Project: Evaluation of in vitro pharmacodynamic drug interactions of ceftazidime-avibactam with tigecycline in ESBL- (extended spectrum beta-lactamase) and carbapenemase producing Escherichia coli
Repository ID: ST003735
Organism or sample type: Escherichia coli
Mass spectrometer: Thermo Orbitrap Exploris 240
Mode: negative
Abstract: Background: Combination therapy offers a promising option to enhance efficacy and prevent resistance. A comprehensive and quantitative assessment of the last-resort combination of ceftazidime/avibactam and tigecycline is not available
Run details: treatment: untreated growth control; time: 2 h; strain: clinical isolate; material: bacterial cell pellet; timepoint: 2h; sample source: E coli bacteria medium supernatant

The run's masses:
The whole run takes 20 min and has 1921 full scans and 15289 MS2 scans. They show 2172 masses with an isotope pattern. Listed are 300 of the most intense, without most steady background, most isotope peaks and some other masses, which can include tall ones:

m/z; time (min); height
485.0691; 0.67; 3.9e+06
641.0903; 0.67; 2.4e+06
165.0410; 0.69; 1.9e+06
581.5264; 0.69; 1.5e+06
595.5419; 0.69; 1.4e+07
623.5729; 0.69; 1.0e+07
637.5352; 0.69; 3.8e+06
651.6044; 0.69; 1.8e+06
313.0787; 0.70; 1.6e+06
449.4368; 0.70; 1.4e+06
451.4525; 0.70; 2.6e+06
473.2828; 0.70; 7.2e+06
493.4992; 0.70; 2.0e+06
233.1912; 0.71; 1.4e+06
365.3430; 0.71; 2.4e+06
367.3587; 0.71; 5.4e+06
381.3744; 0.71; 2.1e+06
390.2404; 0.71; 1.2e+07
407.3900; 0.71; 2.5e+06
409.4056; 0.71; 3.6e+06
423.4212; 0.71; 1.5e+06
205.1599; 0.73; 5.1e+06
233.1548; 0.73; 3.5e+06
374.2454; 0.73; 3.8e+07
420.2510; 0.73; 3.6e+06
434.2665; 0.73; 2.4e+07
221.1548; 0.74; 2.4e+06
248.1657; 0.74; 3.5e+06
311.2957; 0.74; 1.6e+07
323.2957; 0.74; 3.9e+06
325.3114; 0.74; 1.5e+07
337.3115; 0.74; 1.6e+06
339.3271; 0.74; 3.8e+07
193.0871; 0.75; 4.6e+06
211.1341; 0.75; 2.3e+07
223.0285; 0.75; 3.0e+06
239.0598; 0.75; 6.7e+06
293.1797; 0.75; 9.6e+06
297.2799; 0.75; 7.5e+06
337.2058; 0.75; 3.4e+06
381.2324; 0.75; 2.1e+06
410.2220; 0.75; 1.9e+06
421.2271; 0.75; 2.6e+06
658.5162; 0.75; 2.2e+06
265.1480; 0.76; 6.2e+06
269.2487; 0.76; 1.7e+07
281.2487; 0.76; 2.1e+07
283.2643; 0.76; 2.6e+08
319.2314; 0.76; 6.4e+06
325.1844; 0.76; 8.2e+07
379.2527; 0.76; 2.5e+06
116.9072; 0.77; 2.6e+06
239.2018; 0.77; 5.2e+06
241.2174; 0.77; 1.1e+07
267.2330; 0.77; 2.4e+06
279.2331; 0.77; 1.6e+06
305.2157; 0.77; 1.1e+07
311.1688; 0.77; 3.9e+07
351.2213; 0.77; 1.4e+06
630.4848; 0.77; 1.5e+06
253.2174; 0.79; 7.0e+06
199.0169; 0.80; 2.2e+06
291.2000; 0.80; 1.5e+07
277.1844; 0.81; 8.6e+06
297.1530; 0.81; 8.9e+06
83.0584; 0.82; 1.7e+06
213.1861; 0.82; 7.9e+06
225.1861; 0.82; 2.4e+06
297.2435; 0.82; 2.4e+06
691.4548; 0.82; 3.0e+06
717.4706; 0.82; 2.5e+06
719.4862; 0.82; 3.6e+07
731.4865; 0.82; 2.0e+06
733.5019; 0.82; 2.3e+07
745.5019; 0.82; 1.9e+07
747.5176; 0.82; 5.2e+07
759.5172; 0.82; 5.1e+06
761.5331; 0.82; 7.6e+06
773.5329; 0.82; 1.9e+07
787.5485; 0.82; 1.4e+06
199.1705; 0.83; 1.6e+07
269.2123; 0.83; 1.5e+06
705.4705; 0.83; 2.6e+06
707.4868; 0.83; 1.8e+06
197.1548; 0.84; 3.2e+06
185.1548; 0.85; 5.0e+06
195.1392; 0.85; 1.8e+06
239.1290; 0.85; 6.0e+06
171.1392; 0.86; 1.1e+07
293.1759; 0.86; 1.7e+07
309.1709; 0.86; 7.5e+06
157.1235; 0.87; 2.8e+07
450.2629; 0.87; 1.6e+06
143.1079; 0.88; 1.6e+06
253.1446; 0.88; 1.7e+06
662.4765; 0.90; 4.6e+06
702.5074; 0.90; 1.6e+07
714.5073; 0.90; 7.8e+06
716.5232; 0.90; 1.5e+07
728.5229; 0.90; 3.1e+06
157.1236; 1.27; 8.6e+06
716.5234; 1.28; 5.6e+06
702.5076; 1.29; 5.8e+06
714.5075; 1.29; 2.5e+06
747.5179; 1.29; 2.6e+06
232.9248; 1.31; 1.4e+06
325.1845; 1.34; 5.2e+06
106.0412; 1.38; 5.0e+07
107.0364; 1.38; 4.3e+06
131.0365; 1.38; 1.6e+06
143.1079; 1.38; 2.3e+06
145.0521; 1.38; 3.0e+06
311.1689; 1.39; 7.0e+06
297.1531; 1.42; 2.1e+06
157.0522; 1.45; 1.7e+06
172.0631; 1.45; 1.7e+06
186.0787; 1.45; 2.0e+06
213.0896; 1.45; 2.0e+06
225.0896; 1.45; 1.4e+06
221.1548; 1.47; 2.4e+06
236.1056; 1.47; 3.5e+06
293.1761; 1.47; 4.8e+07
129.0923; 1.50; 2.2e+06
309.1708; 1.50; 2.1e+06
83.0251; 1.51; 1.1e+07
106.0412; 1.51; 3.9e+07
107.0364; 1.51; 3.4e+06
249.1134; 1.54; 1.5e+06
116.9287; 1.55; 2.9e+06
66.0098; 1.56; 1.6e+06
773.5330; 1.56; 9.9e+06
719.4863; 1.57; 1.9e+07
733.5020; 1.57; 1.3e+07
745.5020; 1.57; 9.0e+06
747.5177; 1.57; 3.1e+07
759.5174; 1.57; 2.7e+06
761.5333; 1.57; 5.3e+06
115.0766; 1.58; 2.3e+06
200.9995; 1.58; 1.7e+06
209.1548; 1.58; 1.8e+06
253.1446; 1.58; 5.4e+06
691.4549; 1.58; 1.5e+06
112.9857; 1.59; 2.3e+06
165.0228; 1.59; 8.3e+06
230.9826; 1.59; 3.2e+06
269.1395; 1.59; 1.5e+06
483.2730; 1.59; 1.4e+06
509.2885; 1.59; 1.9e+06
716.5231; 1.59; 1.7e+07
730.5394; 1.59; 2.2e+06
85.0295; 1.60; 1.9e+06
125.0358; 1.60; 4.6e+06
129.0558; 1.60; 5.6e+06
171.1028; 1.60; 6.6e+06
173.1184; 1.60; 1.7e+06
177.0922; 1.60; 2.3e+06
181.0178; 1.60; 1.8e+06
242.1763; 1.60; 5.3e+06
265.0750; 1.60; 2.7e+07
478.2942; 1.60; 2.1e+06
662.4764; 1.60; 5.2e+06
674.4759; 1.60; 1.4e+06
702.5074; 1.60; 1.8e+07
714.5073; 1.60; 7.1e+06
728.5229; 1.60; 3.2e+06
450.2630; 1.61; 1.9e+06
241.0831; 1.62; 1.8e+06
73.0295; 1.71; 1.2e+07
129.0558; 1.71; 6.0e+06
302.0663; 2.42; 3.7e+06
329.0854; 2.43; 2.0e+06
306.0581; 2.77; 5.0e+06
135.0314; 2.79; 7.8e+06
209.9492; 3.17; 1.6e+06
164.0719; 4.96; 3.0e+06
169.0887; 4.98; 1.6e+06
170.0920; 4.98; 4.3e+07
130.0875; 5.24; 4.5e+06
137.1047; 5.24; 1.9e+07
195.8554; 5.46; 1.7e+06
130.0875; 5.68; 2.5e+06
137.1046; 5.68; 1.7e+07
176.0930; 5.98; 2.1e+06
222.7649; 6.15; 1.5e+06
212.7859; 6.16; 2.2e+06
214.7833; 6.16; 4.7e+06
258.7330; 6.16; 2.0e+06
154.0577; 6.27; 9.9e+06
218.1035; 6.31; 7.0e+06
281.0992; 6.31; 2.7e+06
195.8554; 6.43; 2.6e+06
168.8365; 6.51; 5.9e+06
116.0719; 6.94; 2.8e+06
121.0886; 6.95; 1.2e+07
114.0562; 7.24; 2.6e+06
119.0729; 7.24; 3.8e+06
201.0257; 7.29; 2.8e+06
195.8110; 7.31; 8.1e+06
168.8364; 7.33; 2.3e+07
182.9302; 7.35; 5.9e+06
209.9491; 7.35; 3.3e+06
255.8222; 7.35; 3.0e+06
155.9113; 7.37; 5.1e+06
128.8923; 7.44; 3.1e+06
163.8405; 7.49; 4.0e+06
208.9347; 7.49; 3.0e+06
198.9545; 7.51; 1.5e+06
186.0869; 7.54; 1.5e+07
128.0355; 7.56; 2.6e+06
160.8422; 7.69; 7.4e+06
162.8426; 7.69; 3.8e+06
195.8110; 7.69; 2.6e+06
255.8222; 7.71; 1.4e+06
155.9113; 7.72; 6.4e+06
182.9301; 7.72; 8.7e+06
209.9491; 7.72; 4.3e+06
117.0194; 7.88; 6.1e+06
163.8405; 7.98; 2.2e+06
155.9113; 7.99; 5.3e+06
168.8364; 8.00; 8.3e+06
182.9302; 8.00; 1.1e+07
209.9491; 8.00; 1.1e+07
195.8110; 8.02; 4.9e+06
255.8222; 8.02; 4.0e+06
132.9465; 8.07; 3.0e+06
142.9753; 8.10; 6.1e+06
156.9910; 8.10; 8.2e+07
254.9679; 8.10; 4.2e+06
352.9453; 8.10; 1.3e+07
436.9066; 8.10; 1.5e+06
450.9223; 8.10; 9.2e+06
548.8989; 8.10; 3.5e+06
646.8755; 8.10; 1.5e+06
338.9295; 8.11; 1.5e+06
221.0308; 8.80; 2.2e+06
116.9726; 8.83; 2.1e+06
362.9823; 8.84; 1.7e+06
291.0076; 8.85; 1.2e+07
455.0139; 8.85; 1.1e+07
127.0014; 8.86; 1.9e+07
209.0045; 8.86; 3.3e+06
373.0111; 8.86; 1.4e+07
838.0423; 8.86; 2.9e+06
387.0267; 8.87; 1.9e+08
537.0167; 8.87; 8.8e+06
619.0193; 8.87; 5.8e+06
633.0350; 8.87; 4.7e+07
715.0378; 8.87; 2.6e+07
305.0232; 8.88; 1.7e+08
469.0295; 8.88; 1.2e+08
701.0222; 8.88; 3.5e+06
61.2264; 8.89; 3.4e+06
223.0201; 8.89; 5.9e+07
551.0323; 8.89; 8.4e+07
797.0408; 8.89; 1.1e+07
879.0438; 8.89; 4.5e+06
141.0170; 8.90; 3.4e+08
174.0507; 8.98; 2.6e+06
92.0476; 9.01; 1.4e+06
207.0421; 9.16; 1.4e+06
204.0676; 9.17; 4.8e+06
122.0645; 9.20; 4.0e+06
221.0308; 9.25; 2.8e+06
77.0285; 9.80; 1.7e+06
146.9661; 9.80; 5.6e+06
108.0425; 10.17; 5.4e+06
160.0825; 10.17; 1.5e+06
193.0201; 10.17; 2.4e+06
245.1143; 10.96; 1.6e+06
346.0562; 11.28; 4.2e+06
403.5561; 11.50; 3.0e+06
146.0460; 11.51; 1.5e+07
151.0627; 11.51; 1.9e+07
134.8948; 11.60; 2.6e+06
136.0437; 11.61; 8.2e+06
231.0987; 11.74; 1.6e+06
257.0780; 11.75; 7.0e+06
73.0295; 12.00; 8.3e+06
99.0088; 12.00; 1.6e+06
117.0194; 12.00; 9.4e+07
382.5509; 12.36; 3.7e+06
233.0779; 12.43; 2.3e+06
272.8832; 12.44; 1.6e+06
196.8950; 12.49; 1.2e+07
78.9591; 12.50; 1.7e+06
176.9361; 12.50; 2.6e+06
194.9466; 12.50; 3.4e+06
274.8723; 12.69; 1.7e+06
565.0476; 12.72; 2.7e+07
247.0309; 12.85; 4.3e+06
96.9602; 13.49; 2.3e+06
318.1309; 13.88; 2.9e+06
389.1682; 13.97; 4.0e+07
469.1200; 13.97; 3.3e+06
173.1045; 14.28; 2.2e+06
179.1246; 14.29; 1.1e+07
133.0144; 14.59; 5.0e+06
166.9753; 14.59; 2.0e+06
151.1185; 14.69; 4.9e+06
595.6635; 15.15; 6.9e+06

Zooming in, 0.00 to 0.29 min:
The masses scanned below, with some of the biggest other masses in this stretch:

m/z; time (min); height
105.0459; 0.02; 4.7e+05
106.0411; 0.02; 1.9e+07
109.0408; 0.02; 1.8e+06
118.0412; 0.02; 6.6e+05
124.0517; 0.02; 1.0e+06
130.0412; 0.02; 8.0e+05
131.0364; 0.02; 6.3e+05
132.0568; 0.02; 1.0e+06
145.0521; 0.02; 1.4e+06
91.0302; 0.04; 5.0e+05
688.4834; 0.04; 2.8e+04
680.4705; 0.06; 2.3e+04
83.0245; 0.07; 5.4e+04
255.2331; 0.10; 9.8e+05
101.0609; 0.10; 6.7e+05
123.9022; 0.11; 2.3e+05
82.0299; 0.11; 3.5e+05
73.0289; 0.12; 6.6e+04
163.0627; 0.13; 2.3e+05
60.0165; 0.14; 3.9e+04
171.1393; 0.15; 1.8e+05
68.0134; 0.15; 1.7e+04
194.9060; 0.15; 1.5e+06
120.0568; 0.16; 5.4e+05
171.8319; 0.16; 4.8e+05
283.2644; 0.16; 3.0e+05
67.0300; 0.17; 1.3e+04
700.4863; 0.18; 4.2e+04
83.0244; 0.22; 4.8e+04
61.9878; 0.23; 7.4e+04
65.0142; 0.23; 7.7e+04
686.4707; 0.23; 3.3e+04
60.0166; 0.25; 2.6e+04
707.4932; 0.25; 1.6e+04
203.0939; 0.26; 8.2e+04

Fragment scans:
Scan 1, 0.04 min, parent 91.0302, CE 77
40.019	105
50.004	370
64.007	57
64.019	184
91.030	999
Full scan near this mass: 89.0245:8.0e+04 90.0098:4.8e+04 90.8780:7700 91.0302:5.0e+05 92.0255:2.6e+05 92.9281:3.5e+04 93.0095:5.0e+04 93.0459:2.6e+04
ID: Ion formula C5H3N2-; adduct and structure open. Estimated probability 1.00.
Annotated peaks:
  50.004 C3N- (loss of C2H3N)
  64.007 C3N2-•
  64.019 C4H2N- (loss of HCN)
  91.030 C5H3N2- (precursor)

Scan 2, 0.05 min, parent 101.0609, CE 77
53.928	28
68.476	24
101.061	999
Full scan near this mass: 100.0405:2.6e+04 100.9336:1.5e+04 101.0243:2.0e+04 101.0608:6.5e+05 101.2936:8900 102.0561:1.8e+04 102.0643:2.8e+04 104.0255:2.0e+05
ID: Ion formula C5H9O2-; adduct and structure open. A better scan would help confirm this.

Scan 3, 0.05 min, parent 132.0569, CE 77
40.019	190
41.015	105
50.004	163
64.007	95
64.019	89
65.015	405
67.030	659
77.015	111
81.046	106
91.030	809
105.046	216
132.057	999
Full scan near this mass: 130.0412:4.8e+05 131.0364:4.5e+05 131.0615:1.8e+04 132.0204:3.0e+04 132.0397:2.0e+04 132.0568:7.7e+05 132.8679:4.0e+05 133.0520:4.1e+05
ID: Ion formula C7H6N3-; adduct and structure open. Estimated probability 1.00.
Annotated peaks:
  40.019 C2H2N- (loss of C5H4N2)
  50.004 C3N- (loss of C4H6N2)
  64.007 C3N2-•
  64.019 C4H2N- (loss of C3H4N2)
  65.015 C3HN2- (loss of C4H5N)
  67.030 C3H3N2- (loss of C4H3N)
  77.015 C4HN2- (loss of C3H5N)
  91.030 C5H3N2- (loss of C2H3N)
  105.046 C6H5N2- (loss of HCN)
  132.057 C7H6N3- (precursor)

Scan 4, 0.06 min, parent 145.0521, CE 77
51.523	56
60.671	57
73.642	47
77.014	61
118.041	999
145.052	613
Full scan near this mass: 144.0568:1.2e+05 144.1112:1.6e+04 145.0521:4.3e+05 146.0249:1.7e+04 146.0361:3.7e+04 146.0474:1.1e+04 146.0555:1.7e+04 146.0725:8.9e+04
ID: Likely formula C7H6N4 ([M-H]-, ion C7H5N4-). Estimated probability 0.98.
Annotated peaks:
  77.014 C4HN2- (loss of C3H4N2)
  118.041 C6H4N3- (loss of HCN)
  145.052 C7H5N4- (precursor)

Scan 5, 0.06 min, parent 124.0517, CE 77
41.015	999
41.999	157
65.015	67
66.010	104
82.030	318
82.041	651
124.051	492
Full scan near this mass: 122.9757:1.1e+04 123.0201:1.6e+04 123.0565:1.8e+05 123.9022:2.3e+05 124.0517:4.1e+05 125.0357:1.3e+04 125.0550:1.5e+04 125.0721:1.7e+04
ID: Ion formula C5H6N3O-; adduct and structure open. Estimated probability 1.00.
Annotated peaks:
  41.999 CNO- (loss of C4H6N2)
  65.015 C3HN2- (loss of C2H5NO)
  82.030 C4H4NO- (loss of CH2N2)
  82.041 C3H4N3- (loss of C2H2O)
  124.051 C5H6N3O- (precursor)

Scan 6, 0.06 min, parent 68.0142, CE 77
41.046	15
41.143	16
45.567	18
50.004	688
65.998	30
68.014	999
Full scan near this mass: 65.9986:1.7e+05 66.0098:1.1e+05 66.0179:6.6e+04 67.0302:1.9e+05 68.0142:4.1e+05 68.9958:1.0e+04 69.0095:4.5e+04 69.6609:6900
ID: Likely formula C3H3NO ([M-H]-, ion C3H2NO-). Estimated probability 0.89.
Annotated peaks:
  50.004 C3N- (loss of H2O)
  68.014 C3H2NO- (precursor)

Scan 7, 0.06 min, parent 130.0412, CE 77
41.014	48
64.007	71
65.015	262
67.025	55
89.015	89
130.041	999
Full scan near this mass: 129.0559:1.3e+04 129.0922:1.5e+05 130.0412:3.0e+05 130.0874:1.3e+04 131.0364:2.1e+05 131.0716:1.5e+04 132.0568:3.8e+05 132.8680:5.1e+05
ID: Ion formula C7H4N3-; adduct and structure open. Estimated probability 1.00.
Annotated peaks:
  64.007 C3N2-•
  65.015 C3HN2- (loss of C4H3N)
  130.041 C7H4N3- (precursor)

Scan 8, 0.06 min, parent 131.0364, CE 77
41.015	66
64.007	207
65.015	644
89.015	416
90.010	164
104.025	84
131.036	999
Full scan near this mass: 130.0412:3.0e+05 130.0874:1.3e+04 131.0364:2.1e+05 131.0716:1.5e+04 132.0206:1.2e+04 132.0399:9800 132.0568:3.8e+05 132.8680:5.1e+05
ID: Ion formula C6H3N4-; adduct and structure open. Estimated probability 1.00. Likely class: Organonitrogen compounds.
Annotated peaks:
  64.007 C3N2-•
  65.015 C3HN2- (loss of C3H2N2)
  90.010 C4N3- (loss of C2H3N)
  131.036 C6H3N4- (precursor)

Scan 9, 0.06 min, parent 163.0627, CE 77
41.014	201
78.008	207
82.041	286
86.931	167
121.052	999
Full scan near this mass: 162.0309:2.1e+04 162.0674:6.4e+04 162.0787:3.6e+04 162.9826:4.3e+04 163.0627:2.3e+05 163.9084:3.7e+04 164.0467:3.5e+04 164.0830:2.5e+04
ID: Likely formula C7H8N4O ([M-H]-, ion C7H7N4O-). Estimated probability 0.81.
Annotated peaks:
  82.041 C3H4N3- (loss of C4H3NO)
  121.052 C5H5N4- (loss of C2H2O)

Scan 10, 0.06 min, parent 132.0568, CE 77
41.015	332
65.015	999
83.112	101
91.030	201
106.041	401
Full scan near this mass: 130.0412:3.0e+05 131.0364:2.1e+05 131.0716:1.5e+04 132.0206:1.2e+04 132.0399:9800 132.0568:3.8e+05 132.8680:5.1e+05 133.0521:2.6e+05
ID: Ion formula C7H6N3-; adduct and structure open. Estimated probability 1.00.
Annotated peaks:
  65.015 C3HN2- (loss of C4H5N)
  91.030 C5H3N2- (loss of C2H3N)
  106.041 C5H4N3- (loss of C2H2)

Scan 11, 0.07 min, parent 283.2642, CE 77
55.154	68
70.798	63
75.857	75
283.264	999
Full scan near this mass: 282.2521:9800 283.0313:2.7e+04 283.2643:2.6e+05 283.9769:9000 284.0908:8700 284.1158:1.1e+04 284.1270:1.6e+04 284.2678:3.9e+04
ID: Ion formula C18H35O2-; adduct and structure open. A better scan would help confirm this.

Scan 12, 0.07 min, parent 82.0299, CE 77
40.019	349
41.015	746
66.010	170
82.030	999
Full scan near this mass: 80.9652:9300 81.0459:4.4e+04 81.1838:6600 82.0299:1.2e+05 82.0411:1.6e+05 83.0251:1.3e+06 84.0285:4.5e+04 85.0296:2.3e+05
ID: Ion formula C4H4NO-; adduct and structure open. Possibly formed in the source. The spectrum may be mixed.

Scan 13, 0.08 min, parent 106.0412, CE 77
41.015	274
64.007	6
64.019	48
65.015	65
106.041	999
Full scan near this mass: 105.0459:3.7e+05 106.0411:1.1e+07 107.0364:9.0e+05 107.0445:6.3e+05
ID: Ion formula C5H4N3-; adduct and structure open. Estimated probability 1.00.
Annotated peaks:
  64.019 C4H2N- (loss of CH2N2)
  65.015 C3HN2- (loss of C2H3N)
  106.041 C5H4N3- (precursor)

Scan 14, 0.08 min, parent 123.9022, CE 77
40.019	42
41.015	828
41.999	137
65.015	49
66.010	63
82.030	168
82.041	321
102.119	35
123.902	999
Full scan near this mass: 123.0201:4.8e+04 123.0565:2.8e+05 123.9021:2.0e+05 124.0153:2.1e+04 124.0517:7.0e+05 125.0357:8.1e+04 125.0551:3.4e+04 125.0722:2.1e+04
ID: No confident match or formula. The spectrum may be mixed.

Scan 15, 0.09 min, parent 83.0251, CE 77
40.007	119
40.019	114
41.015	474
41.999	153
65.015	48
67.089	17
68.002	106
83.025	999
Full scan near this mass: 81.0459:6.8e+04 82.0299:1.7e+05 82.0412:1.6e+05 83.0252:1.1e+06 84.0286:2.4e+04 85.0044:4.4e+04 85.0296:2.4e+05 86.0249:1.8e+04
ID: Ion formula C3H3N2O-; adduct and structure open. Estimated probability 1.00.
Annotated peaks:
  40.019 C2H2N- (loss of HNCO)
  41.999 CNO- (loss of C2H3N)
  65.015 C3HN2- (loss of H2O)
  68.002 C2N2O-•
  83.025 C3H3N2O- (precursor)

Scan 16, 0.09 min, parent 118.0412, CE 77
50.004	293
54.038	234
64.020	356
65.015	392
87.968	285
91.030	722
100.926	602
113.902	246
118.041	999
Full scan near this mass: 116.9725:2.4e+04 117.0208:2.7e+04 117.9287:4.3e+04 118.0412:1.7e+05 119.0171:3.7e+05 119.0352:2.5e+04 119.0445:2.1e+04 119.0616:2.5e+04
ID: Likely formula C6H5N3 ([M-H]-, ion C6H4N3-). Estimated probability 0.96.
Possible structures for C6H5N3 [M-H]- (probability):
  1H-imidazo[4,5-b]pyridine, c1cnc2nc[nH]c2c1: 0.10
  none of these: 0.90
Annotated peaks:
  50.004 C3N- (loss of C3H4N2)
  64.020 C4H2N- (loss of C2H2N2)
  65.015 C3HN2- (loss of C3H3N)
  91.030 C5H3N2- (loss of HCN)
  118.041 C6H4N3- (precursor)

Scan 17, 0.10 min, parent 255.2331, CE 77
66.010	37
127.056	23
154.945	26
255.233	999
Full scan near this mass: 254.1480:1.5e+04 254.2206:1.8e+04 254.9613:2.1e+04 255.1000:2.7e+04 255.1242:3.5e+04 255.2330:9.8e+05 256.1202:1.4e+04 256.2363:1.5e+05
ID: Best ion formula, uncertain: C16H31O2-.

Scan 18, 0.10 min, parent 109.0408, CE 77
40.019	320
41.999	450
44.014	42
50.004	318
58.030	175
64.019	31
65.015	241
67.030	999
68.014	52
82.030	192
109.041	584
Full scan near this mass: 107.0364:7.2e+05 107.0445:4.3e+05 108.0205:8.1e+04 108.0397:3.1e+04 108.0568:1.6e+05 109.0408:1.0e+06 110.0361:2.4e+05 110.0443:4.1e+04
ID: Likely formula C5H6N2O ([M-H]-, ion C5H5N2O-). Estimated probability 0.99.
Possible structures for C5H6N2O [M-H]- (probability):
  N-[(Z)-2-cyanoethenyl]acetamide, CC(=O)NC=CC#N: 0.31
  N-(1-cyanoethenyl)acetamide, C=C(C#N)NC(C)=O: 0.08
  none of these: 0.61
Annotated peaks:
  40.019 C2H2N- (loss of C3H3NO)
  41.999 CNO- (loss of C4H5N)
  44.014 CH2NO- (loss of C4H3N)
  50.004 C3N- (loss of C2H5NO)
  65.015 C3HN2- (loss of C2H4O)
  67.030 C3H3N2- (loss of C2H2O)
  68.014 C3H2NO- (loss of C2H3N)
  82.030 C4H4NO- (loss of HCN)
  109.041 C5H5N2O- (precursor)

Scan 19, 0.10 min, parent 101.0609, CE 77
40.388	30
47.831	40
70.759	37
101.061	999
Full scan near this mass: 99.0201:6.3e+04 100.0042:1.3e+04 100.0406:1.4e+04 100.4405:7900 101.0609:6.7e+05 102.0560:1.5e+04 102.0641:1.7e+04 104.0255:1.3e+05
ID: Ion formula C5H9O2-; adduct and structure open. A better scan would help confirm this.

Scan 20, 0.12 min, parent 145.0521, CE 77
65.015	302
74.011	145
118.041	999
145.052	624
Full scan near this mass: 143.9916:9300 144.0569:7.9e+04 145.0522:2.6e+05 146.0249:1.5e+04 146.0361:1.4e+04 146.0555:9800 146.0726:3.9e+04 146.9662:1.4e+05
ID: Likely formula C7H6N4 ([M-H]-, ion C7H5N4-). Estimated probability 0.94.
Annotated peaks:
  65.015 C3HN2- (loss of C4H4N2)
  118.041 C6H4N3- (loss of HCN)
  145.052 C7H5N4- (precursor)

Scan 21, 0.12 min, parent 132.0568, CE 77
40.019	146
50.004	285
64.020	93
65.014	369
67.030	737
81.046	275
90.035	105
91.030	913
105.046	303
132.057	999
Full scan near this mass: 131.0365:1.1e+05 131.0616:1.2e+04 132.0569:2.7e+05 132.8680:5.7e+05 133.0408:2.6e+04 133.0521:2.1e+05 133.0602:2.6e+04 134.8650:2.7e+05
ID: Ion formula C7H6N3-; adduct and structure open. Estimated probability 1.00.
Annotated peaks:
  40.019 C2H2N- (loss of C5H4N2)
  50.004 C3N- (loss of C4H6N2)
  64.020 C4H2N- (loss of C3H4N2)
  65.014 C3HN2- (loss of C4H5N)
  67.030 C3H3N2- (loss of C4H3N)
  90.035 C6H4N- (loss of CH2N2)
  91.030 C5H3N2- (loss of C2H3N)
  105.046 C6H5N2- (loss of HCN)
  132.057 C7H6N3- (precursor)

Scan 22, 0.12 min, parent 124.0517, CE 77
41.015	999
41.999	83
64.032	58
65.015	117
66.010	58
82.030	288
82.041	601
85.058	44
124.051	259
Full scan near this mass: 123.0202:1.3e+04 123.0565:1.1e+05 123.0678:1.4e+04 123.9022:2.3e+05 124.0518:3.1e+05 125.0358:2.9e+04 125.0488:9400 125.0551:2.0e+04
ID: Ion formula C5H6N3O-; adduct and structure open. Estimated probability 1.00.
Annotated peaks:
  41.999 CNO- (loss of C4H6N2)
  65.015 C3HN2- (loss of C2H5NO)
  82.030 C4H4NO- (loss of CH2N2)
  82.041 C3H4N3- (loss of C2H2O)
  124.051 C5H6N3O- (precursor)

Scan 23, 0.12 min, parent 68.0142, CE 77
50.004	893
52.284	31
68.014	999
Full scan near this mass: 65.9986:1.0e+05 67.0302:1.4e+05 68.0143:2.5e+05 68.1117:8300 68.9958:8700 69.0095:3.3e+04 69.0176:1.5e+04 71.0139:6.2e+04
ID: Likely formula C3H3NO ([M-H]-, ion C3H2NO-). A better scan would help confirm this. Estimated probability 0.84.
Annotated peaks:
  50.004 C3N- (loss of H2O)
  68.014 C3H2NO- (precursor)

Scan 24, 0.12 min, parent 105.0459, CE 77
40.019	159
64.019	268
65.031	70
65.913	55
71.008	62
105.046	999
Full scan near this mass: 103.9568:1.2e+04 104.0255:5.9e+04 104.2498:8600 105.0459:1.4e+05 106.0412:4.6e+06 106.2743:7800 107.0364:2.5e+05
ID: Likely formula C6H6N2 ([M-H]-, ion C6H5N2-). Estimated probability 0.89.
Annotated peaks:
  40.019 C2H2N- (loss of C4H3N)
  64.019 C4H2N- (loss of C2H3N)
  105.046 C6H5N2- (precursor)

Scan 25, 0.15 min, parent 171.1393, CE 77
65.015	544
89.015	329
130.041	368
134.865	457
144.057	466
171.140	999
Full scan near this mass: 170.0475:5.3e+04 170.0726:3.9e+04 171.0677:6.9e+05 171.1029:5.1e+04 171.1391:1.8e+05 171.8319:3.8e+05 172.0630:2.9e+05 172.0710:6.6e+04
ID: Likely formula C10H20O2 ([M-H]-, ion C10H19O2-). The spectrum may be mixed.

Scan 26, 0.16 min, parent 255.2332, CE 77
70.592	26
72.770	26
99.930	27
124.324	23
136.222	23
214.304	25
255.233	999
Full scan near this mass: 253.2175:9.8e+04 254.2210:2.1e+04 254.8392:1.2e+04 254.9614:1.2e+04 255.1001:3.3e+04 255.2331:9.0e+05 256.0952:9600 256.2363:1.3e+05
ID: Ion formula C16H31O2-; adduct and structure open. A better scan would help confirm this.

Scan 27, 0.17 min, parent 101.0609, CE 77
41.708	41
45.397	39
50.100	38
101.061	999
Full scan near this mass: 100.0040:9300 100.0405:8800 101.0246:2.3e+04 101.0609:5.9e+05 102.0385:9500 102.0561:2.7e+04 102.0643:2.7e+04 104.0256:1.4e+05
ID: Ion formula C5H9O2-; adduct and structure open. A better scan would help confirm this.

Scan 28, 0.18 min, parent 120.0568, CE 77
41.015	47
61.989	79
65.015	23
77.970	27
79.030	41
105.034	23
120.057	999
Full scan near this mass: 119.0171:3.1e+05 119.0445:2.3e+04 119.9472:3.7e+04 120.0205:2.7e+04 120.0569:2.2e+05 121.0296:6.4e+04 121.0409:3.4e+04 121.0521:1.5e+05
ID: Ion formula C6H6N3-; adduct and structure open. Estimated probability 0.97.
Annotated peaks:
  65.015 C3HN2- (loss of C3H5N)
  79.030 C4H3N2- (loss of C2H3N)
  105.034 C5H3N3-•
  120.057 C6H6N3- (precursor)

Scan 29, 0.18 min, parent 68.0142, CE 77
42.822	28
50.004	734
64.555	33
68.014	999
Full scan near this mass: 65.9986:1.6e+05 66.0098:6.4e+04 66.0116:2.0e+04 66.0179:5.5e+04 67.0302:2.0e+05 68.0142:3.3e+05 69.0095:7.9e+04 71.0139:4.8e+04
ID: Likely formula C3H3NO ([M-H]-, ion C3H2NO-). A better scan would help confirm this. Estimated probability 0.91.
Annotated peaks:
  50.004 C3N- (loss of H2O)
  68.014 C3H2NO- (precursor)

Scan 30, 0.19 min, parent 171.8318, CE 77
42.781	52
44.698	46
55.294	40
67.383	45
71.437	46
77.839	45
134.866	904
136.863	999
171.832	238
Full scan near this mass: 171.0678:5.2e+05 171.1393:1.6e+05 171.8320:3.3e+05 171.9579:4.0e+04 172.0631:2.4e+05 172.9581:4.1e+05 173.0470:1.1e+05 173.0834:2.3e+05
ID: Reads as inorganic or metal-containing ion. A better scan would help confirm this. Estimated probability 0.78. The spectrum may be mixed.

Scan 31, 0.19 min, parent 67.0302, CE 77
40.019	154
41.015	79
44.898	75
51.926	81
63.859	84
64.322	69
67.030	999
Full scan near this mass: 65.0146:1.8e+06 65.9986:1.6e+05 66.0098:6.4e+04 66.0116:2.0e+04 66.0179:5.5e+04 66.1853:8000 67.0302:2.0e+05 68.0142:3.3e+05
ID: Ion formula C3H3N2-; adduct and structure open.

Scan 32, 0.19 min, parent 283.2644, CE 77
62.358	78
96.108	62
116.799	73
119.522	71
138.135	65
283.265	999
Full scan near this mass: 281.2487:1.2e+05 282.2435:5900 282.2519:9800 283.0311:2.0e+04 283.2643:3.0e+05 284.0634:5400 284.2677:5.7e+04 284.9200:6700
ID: Ion formula C18H35O2-; adduct and structure open. A better scan would help confirm this.

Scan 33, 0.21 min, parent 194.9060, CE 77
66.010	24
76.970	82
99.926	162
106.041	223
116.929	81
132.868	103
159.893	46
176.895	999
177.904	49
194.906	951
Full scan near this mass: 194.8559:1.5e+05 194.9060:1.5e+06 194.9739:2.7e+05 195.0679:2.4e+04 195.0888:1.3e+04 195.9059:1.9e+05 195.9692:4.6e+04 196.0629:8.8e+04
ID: Reads as inorganic or metal-containing ion. Estimated probability 0.80.

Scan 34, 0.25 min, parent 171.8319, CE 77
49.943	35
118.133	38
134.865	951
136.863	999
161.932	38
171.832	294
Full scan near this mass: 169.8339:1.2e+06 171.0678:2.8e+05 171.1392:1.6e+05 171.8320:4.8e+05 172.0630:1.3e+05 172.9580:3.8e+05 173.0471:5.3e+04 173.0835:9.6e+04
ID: Reads as inorganic or metal-containing ion. Estimated probability 0.80.

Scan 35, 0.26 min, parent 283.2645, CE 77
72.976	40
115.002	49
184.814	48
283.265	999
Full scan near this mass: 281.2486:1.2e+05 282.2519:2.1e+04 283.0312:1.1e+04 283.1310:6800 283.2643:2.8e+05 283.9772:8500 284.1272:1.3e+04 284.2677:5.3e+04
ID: Ion formula C18H35O2-; adduct and structure open.

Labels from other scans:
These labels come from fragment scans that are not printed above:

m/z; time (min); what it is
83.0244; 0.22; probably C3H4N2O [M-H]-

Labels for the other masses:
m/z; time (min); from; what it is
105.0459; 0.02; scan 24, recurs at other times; probably C6H6N2 [M-H]- (perhaps background, or a peak's tail)
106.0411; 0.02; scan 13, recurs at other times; C5H4N3- (perhaps background, or a peak's tail)
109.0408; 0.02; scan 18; probably C5H6N2O [M-H]-
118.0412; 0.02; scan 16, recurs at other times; probably C6H5N3 [M-H]- (perhaps background, or a peak's tail)
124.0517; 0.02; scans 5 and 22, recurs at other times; C5H6N3O- (perhaps background, or a peak's tail)
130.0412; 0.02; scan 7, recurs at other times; C7H4N3- (perhaps background, or a peak's tail)
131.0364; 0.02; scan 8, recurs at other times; C6H3N4- (perhaps background, or a peak's tail)
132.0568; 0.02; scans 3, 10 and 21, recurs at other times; C7H6N3- (perhaps background, or a peak's tail)
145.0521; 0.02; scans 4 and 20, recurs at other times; probably C7H6N4 [M-H]- (perhaps background, or a peak's tail)
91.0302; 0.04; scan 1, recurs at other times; C5H3N2- (perhaps background, or a peak's tail)
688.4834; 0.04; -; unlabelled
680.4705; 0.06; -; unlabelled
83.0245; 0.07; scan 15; C3H3N2O-
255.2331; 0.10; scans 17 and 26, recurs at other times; tentatively C16H31O2- (perhaps background, or a peak's tail)
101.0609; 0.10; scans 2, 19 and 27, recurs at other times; probably C5H9O2- (perhaps background, or a peak's tail)
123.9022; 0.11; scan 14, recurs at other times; unlabelled (perhaps background, or a peak's tail)
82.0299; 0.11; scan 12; probably C4H4NO- (the spectrum may be mixed)
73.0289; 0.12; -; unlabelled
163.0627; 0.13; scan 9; probably C7H8N4O [M-H]-
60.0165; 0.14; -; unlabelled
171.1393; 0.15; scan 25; probably C10H20O2 [M-H]- (the spectrum may be mixed)
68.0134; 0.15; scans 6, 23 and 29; probably C3H3NO [M-H]-
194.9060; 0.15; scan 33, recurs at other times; probably an inorganic or metal-containing ion (perhaps background, or a peak's tail)
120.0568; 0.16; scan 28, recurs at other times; C6H6N3- (perhaps background, or a peak's tail)
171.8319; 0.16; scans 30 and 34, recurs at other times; probably an inorganic or metal-containing ion (perhaps background, or a peak's tail)
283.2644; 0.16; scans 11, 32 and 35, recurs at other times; probably C18H35O2- (perhaps background, or a peak's tail)
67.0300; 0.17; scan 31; probably C3H3N2-
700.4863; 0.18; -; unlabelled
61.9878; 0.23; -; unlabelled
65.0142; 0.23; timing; probably [M-H-H2O]- of the molecule that gives 83.0244 (C3H4N2O)
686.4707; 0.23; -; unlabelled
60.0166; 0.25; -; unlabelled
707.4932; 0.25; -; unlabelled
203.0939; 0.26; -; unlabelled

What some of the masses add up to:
- At 0.22 min, 2 masses probably come from one molecule, C3H4N2O: 83.0244 [M-H]- and 65.0142 [M-H-H2O]-.